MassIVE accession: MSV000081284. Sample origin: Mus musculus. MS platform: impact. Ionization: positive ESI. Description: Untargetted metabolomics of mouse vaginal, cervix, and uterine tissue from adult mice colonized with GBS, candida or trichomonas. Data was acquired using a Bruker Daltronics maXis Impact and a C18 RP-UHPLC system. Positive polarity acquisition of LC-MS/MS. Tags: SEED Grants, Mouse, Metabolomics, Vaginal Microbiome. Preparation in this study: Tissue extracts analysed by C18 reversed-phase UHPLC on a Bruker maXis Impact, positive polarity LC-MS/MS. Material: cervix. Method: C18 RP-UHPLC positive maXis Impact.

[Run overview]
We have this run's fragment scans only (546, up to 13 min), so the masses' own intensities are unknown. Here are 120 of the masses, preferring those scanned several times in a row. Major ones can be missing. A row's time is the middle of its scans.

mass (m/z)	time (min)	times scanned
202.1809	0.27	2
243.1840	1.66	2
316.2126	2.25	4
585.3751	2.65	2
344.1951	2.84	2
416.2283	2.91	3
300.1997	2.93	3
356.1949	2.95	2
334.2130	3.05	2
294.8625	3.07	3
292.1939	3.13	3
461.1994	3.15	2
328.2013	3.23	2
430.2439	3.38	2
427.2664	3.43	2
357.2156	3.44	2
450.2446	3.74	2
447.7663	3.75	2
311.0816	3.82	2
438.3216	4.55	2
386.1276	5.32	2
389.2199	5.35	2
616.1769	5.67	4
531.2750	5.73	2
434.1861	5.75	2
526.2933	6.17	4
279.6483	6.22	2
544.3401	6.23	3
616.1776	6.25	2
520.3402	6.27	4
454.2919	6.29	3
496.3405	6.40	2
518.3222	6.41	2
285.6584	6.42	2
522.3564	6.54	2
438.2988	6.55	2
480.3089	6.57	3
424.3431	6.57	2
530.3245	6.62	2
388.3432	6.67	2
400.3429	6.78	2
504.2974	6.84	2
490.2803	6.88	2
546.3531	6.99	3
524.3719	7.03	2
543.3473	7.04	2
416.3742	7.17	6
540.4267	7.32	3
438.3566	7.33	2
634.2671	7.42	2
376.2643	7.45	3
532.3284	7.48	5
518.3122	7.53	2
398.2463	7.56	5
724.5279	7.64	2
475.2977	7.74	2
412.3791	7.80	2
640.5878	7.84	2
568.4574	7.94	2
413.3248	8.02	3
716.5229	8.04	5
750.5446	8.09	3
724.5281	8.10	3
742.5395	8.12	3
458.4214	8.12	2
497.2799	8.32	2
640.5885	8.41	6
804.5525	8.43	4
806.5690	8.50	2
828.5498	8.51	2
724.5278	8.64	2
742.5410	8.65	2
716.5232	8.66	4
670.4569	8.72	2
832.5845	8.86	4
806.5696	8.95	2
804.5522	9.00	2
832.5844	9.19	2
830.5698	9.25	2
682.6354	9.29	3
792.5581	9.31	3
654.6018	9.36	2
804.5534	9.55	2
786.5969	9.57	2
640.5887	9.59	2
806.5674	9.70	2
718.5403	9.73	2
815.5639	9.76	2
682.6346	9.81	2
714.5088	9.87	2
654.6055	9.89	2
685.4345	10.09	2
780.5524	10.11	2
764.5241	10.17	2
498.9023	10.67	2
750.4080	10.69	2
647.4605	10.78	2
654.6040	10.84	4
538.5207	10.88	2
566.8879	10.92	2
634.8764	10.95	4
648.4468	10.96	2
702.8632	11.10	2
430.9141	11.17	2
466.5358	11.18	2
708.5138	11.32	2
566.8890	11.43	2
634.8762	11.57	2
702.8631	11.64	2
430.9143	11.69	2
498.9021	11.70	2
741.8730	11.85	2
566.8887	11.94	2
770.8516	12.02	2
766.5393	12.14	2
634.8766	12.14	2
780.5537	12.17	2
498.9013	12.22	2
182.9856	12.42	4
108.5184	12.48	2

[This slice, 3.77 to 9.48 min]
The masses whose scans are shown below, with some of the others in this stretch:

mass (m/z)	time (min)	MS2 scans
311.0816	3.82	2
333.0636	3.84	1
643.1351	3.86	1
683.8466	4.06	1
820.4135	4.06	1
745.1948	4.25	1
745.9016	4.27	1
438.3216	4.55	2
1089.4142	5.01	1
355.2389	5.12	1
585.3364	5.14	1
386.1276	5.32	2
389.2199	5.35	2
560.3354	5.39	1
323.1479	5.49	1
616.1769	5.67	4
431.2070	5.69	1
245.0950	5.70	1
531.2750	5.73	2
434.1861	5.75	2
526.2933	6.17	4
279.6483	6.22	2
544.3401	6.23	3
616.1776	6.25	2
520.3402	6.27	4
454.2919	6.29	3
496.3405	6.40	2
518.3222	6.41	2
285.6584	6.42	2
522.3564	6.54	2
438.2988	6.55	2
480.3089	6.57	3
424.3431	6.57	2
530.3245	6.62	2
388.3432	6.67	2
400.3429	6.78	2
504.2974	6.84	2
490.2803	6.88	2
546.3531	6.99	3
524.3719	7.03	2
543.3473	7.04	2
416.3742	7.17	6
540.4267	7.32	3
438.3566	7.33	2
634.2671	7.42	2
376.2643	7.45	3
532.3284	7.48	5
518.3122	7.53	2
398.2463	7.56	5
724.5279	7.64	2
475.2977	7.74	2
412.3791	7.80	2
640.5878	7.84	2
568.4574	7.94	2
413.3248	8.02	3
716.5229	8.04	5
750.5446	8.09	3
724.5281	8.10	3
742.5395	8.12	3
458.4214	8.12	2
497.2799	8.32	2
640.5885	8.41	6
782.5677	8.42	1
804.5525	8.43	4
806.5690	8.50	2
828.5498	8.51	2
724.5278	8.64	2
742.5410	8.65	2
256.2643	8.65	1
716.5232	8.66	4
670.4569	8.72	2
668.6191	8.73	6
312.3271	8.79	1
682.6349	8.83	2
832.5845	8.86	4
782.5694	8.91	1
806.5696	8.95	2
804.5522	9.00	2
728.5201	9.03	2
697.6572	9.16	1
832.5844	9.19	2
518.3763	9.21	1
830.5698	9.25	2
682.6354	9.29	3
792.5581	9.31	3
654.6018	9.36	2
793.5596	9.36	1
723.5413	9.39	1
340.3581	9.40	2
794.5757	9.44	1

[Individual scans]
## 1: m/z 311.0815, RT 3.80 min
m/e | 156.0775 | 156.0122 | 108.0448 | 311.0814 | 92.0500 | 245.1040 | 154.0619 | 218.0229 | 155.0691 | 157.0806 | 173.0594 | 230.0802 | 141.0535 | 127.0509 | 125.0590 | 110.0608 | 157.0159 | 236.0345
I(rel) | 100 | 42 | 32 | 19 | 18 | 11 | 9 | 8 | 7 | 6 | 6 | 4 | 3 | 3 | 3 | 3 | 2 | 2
[M+H]+ of C12H14N4O4S, probably Sulfadimethoxine, COc1cc(NS(=O)(=O)c2ccc(N)cc2)nc(OC)n1. Class: Benzene and substituted derivatives.
Chance of each structure for C12H14N4O4S [M+H]+:
  Sulfadimethoxine, COc1cc(NS(=O)(=O)c2ccc(N)cc2)nc(OC)n1 (0.79)
  sulphamoprine, COc1cc(OC)nc(NS(=O)(=O)c2ccc(N)cc2)n1 (0.09)
  Sulfadoxine, COc1ncnc(NS(=O)(=O)c2ccc(N)cc2)c1OC (0.05)
  not listed (0.07)

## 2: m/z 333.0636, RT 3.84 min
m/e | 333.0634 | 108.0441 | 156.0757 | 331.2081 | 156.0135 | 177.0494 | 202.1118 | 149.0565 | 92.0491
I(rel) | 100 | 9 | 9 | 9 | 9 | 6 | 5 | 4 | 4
Comes out with scan 1, and the two masses fit one molecule, C12H14N4O4S, as [M+H]+ there and [M+Na]+ here. The ion is then C12H14N4NaO4S+.

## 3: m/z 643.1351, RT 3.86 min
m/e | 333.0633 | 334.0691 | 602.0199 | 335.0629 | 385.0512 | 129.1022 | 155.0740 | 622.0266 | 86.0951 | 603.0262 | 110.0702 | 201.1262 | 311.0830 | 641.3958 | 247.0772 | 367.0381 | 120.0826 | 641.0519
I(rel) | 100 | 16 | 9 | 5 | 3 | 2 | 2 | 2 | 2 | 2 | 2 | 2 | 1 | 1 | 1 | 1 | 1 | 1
Best ion formula, uncertain: C24H28N8NaO8S2+.

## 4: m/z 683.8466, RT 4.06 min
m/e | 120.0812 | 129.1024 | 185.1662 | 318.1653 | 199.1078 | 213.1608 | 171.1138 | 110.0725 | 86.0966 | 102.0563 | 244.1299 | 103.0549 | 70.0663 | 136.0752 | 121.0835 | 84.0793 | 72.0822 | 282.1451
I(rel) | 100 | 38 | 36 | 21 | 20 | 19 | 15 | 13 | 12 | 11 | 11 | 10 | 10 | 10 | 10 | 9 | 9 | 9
Fragments with one fitting formula: 171.1138 C8H15N2O2+, 120.0812 C8H10N+, 103.0549 C8H7+, 86.0966 C5H12N+. Possible markers: 120.0812 (phenylalanine immonium).

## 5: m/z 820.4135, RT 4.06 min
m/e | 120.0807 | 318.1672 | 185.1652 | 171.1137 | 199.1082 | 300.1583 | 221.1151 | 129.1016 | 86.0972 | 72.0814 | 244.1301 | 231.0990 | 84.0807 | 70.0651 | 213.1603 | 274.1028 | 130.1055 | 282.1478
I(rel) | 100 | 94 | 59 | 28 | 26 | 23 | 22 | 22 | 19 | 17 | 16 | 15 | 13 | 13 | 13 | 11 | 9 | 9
Fragments with one fitting formula: 171.1137 C8H15N2O2+, 120.0807 C8H10N+, 86.0972 C5H12N+, 84.0807 C5H10N+, 72.0814 C4H10N+. Possible markers: 120.0807 (phenylalanine immonium), 86.0972 (leucine or isoleucine immonium).

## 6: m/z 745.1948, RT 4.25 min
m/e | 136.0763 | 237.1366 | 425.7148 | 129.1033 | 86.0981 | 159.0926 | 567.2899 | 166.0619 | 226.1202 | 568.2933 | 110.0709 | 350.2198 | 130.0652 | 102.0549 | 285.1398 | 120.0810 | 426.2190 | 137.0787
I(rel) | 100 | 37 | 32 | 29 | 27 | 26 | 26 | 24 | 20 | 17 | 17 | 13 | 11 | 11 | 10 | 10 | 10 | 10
Fragments with one fitting formula: 159.0926 C10H11N2+, 136.0763 C8H10NO+, 130.0652 C9H8N+, 129.1033 C6H13N2O+, 102.0549 C4H8NO2+. Possible markers: 159.0926 (tryptophan immonium), 136.0763 (tyrosine immonium).

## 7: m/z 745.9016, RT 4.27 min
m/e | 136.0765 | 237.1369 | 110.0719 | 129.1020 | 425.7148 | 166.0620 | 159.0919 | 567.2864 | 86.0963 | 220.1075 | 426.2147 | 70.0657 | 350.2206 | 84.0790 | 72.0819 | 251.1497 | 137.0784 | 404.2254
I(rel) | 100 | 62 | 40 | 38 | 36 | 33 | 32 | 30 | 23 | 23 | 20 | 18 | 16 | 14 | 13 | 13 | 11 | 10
Fragments with one fitting formula: 159.0919 C10H11N2+, 136.0765 C8H10NO+, 110.0719 C5H8N3+, 86.0963 C5H12N+, 70.0657 C4H8N+. Possible markers: 159.0919 (tryptophan immonium), 136.0765 (tyrosine immonium), 110.0719 (histidine immonium).

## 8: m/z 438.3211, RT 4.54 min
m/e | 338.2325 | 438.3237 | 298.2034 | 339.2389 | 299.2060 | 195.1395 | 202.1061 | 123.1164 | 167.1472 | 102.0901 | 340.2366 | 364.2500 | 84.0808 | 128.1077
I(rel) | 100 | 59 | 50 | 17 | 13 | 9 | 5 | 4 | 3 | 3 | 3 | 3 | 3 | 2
Tentative formulas, best first: C25H44NO5+ 0.72.

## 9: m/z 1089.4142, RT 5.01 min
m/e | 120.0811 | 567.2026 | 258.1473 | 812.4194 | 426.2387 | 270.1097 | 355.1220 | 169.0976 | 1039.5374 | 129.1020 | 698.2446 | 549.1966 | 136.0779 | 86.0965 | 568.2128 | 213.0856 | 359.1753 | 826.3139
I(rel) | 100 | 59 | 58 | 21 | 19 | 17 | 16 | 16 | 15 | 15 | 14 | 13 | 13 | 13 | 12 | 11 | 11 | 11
Fragments with one fitting formula: 120.0811 C8H10N+, 86.0965 C5H12N+. Possible markers: 120.0811 (phenylalanine immonium).

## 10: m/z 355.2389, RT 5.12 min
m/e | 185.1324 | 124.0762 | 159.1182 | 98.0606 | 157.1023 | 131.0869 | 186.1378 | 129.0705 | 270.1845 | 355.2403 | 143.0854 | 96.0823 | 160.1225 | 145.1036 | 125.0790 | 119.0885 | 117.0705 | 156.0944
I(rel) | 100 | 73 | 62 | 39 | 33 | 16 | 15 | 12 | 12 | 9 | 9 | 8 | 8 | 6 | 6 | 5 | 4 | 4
Best ion formula, uncertain: C22H31N2O2+.

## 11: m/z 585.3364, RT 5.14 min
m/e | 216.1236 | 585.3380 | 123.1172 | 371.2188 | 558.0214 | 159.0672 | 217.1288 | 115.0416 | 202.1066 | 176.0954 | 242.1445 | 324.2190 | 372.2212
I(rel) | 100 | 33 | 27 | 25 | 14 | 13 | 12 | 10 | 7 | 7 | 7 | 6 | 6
Fragments with one fitting formula: 159.0672 C8H7N4+, 123.1172 C9H15+.

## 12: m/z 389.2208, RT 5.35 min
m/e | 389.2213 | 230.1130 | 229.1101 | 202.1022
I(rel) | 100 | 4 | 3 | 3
Best ion formula, uncertain: C23H30N2NaO2+.

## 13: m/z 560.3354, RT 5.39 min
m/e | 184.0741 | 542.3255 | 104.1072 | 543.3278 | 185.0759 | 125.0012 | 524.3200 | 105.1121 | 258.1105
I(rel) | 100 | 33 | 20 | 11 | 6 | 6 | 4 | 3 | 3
Neutral losses: H2O to 542.3255. C28H51NO8P+; most likely C28H50NO8P as [M+H]+. No structure assigned. Class: Glycerophospholipids.

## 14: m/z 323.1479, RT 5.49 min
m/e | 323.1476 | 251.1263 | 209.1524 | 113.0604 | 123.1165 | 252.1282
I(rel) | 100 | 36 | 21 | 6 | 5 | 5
Best ion formula, uncertain: C15H24NaO6+. A better scan would help confirm this.

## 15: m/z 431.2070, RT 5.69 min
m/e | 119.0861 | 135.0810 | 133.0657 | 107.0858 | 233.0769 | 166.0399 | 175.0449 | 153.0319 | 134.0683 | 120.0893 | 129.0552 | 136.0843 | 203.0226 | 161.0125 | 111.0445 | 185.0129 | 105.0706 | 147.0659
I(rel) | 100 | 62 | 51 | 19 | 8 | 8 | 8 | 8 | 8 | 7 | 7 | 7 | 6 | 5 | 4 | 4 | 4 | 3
C24H31O7+; most likely C24H30O7 as [M+H]+. No structure assigned.

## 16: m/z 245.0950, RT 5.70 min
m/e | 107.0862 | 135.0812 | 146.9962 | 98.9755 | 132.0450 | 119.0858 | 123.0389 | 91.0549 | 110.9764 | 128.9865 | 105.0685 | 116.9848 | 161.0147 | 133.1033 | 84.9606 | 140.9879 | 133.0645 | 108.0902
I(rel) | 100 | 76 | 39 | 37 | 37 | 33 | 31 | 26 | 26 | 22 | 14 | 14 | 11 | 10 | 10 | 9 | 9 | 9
Fragments with one fitting formula: 135.0812 C9H11O+, 119.0858 C9H11+, 107.0862 C8H11+, 91.0549 C7H7+. Possible markers: 91.0549 (benzyl or tropylium).

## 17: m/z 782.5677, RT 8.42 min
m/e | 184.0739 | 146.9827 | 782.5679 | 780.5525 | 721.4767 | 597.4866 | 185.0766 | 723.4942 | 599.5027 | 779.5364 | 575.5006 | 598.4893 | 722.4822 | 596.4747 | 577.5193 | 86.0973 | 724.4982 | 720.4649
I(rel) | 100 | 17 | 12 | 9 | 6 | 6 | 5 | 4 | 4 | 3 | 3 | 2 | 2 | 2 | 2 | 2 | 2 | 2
The ion is C42H82NNaO8P+. Class: Glycerophospholipids. A better scan would help confirm this.

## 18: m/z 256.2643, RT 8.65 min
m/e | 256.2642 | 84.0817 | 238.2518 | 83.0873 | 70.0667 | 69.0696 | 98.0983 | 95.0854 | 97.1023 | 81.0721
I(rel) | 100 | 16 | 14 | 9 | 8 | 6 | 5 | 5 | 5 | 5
The ion is C16H34NO+. A better scan would help confirm this.

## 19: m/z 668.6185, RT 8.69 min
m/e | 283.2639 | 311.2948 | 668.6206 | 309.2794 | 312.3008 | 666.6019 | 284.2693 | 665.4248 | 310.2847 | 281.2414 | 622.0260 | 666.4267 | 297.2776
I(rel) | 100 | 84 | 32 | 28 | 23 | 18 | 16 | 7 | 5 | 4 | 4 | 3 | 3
Tentative formulas, best first: C41H82NO5+ 0.83.

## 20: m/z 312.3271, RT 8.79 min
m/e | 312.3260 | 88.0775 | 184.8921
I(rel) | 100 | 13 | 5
The ion is C20H42NO+. A better scan would help confirm this.

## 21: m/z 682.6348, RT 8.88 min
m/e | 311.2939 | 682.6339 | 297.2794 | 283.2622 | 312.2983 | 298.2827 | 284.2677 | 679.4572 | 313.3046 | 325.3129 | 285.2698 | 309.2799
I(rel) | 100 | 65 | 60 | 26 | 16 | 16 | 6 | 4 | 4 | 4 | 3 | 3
The ion is C42H84NO5+. A better scan would help confirm this.

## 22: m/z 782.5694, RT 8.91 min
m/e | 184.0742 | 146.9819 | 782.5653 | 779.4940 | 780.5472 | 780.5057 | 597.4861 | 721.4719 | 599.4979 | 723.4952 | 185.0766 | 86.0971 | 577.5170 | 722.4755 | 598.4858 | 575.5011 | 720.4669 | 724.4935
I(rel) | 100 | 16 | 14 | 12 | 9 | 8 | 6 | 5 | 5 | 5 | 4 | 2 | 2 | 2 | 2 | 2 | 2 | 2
The ion is C42H82NNaO8P+. Class: Glycerophospholipids. A better scan would help confirm this.

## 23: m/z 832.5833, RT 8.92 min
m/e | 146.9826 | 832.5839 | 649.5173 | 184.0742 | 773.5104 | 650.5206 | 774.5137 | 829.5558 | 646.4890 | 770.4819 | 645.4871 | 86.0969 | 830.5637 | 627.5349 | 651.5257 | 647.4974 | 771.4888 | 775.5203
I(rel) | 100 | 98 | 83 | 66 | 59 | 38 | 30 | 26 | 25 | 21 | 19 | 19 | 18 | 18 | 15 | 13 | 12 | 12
Neutral losses: C3H9N to 773.5104. Best ion formula, uncertain: C46H84NNaO8P+. Class: Glycerophospholipids.

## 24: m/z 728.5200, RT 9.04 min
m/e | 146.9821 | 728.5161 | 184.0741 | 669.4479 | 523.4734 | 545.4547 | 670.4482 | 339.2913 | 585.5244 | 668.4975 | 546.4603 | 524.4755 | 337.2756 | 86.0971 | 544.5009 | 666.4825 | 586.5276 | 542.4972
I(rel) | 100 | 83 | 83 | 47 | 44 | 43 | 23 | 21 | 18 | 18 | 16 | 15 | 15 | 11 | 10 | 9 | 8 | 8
Neutral losses: C3H9N to 669.4479. Fragments with one fitting formula: 86.0971 C5H12N+. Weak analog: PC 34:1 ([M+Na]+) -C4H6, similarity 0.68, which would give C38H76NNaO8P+.

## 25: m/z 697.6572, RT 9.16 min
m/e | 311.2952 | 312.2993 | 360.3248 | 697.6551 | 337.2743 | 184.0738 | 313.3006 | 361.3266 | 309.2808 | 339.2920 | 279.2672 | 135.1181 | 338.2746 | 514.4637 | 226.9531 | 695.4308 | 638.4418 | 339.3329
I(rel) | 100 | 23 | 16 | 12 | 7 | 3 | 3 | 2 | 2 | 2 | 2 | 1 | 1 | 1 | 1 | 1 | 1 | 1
Best ion formula, uncertain: C44H86N2NaO2+. A better scan would help confirm this.

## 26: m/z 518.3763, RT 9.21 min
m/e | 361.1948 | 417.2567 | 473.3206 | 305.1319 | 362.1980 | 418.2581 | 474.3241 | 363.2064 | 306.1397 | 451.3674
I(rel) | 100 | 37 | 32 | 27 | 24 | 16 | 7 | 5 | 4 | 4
Neutral losses: C2H7N to 473.3206. Tentative formulas, best first: C31H53NO3P+ 0.11.

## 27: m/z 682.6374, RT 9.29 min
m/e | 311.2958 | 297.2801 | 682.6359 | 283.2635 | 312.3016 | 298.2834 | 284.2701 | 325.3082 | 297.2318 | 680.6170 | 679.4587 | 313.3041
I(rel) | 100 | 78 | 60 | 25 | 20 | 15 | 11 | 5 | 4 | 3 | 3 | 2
Best ion formula, uncertain: C42H84NO5+.

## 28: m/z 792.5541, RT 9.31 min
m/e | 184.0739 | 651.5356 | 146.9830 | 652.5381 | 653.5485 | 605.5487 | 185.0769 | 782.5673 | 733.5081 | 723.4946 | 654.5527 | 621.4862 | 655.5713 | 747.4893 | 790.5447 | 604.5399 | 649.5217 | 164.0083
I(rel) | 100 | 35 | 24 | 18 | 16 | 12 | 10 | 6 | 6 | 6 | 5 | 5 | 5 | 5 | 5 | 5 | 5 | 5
Neutral losses: C2H8NO4P to 651.5356. The ion is C45H79NO8P+. Class: Glycerophospholipids. A better scan would help confirm this.

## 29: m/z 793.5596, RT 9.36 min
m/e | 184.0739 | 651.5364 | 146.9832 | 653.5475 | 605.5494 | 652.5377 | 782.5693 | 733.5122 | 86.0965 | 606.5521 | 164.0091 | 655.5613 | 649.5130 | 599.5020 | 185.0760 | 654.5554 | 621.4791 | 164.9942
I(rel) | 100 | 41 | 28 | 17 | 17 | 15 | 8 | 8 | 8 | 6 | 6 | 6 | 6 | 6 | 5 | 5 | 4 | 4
Best ion formula, uncertain: C45H79NO8P+. The selected precursor is its M+1 isotope peak.

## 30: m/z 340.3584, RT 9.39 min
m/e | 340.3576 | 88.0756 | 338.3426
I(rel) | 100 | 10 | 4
C22H46NO+; most likely C22H45NO as [M+H]+. No structure assigned.
Chance of each structure for C22H45NO [M+H]+:
  4-octadecylmorpholine, CCCCCCCCCCCCCCCCCCN1CCOCC1 (0.15)
  N-octadecylbutanamide, CCCCCCCCCCCCCCCCCCNC(=O)CCC (0.04)
  not listed (0.81)

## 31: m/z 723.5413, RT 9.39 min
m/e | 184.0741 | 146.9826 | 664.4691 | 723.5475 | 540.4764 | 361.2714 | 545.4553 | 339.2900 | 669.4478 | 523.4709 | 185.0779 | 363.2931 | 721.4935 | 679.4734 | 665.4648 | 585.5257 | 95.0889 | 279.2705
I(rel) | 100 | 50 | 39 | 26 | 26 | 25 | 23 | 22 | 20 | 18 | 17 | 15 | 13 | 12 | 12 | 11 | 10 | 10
Neutral losses: C3H9N to 664.4691. The ion is C39H77N2NaO6P+. Class: Sphingolipids. A better scan would help confirm this.

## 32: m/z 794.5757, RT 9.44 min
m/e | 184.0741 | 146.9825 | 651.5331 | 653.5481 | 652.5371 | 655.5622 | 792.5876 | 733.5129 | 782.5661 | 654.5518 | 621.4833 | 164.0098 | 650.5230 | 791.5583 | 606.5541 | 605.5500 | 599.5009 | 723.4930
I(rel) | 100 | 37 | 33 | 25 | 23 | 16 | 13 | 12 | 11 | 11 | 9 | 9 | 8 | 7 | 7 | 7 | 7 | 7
C45H81NO8P+; most likely C45H80NO8P as [M+H]+. No structure assigned. Class: Glycerophospholipids.

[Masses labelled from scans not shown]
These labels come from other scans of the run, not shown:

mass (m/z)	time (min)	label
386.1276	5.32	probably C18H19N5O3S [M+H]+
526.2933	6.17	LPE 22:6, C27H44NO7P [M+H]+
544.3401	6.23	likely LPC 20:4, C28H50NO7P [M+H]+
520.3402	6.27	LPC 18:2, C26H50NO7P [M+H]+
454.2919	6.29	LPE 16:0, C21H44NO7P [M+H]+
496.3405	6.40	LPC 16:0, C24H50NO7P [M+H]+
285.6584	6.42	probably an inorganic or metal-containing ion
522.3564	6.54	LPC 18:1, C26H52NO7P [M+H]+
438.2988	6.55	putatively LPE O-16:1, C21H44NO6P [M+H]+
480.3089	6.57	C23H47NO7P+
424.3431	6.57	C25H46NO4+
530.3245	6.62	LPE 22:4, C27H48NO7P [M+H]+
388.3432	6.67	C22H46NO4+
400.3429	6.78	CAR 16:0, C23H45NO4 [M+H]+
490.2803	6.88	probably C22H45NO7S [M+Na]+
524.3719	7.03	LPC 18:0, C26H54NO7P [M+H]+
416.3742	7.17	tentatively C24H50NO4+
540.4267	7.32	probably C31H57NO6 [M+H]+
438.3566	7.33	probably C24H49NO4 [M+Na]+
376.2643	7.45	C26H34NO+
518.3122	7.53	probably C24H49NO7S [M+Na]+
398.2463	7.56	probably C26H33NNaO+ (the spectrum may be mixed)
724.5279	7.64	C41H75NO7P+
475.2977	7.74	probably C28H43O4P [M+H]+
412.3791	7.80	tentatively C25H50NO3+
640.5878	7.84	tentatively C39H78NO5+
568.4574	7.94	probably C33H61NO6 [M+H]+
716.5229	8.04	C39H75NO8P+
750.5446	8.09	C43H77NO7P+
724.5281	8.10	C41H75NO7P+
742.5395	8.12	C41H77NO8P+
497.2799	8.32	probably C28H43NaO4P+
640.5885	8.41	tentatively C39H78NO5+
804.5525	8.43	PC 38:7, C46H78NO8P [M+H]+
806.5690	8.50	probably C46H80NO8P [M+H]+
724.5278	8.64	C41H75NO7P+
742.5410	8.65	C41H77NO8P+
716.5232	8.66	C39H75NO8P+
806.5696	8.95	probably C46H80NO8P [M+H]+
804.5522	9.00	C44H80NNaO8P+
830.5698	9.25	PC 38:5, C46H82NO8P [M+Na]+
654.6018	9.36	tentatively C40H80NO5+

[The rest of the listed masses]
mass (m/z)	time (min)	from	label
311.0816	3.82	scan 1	likely Sulfadimethoxine, C12H14N4O4S [M+H]+, often an added standard
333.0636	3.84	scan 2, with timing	probably [M+Na]+ of the molecule that gives 311.0816 (likely Sulfadimethoxine), often an added standard
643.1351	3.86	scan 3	tentatively C24H28N8NaO8S2+
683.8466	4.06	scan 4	unlabelled
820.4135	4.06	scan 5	unlabelled
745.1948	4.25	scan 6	unlabelled
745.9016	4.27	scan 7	unlabelled
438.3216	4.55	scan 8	unlabelled
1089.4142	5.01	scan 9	unlabelled
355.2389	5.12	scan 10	tentatively C22H31N2O2+
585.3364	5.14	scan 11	unlabelled
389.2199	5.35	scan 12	tentatively C23H30N2NaO2+
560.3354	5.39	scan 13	probably C28H50NO8P [M+H]+
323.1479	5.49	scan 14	tentatively C15H24NaO6+
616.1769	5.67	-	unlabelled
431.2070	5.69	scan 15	probably C24H30O7 [M+H]+
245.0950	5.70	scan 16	unlabelled
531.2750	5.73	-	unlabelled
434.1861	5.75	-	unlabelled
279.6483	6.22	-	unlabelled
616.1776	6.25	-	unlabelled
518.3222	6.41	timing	probably [M+Na]+ of the molecule that gives 496.3405 (LPC 16:0)
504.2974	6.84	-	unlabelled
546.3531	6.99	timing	probably [M+Na]+ of the molecule that gives 524.3719 (LPC 18:0)
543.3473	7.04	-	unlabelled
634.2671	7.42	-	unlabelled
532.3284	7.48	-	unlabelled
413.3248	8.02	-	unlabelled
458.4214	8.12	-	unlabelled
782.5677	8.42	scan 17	probably C42H82NNaO8P+
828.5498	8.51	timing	probably [M+Na]+ of the molecule that gives 806.5690 (C46H80NO8P)
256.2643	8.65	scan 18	probably C16H34NO+
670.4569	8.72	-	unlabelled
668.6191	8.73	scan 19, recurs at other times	unlabelled (perhaps background, or a peak's tail)
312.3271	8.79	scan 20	probably C20H42NO+
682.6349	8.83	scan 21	probably C42H84NO5+
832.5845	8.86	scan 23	tentatively C46H84NNaO8P+
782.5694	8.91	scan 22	probably C42H82NNaO8P+
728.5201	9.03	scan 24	unlabelled
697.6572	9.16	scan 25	tentatively C44H86N2NaO2+
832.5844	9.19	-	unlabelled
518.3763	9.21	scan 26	unlabelled
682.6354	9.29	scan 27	tentatively C42H84NO5+
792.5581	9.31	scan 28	probably C45H79NO8P+
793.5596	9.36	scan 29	perhaps an isotope peak of C45H79NO8P+
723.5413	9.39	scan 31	probably C39H77N2NaO6P+
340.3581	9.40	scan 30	probably C22H45NO [M+H]+
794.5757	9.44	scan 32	probably C45H80NO8P [M+H]+

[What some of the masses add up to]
- At 3.82 min, 2 masses probably come from one molecule, likely Sulfadimethoxine (C12H14N4O4S), often an added standard: 311.0816 [M+H]+ and 333.0636 [M+Na]+.
- At 6.40 min, 2 masses probably come from one molecule, LPC 16:0 (C24H50NO7P): 496.3405 [M+H]+ and 518.3222 [M+Na]+.
- At 7.03 min, 2 masses probably come from one molecule, LPC 18:0 (C26H54NO7P): 524.3719 [M+H]+ and 546.3531 [M+Na]+.
- At 8.50 min, 2 masses probably come from one molecule, C46H80NO8P: 806.5690 [M+H]+ and 828.5498 [M+Na]+.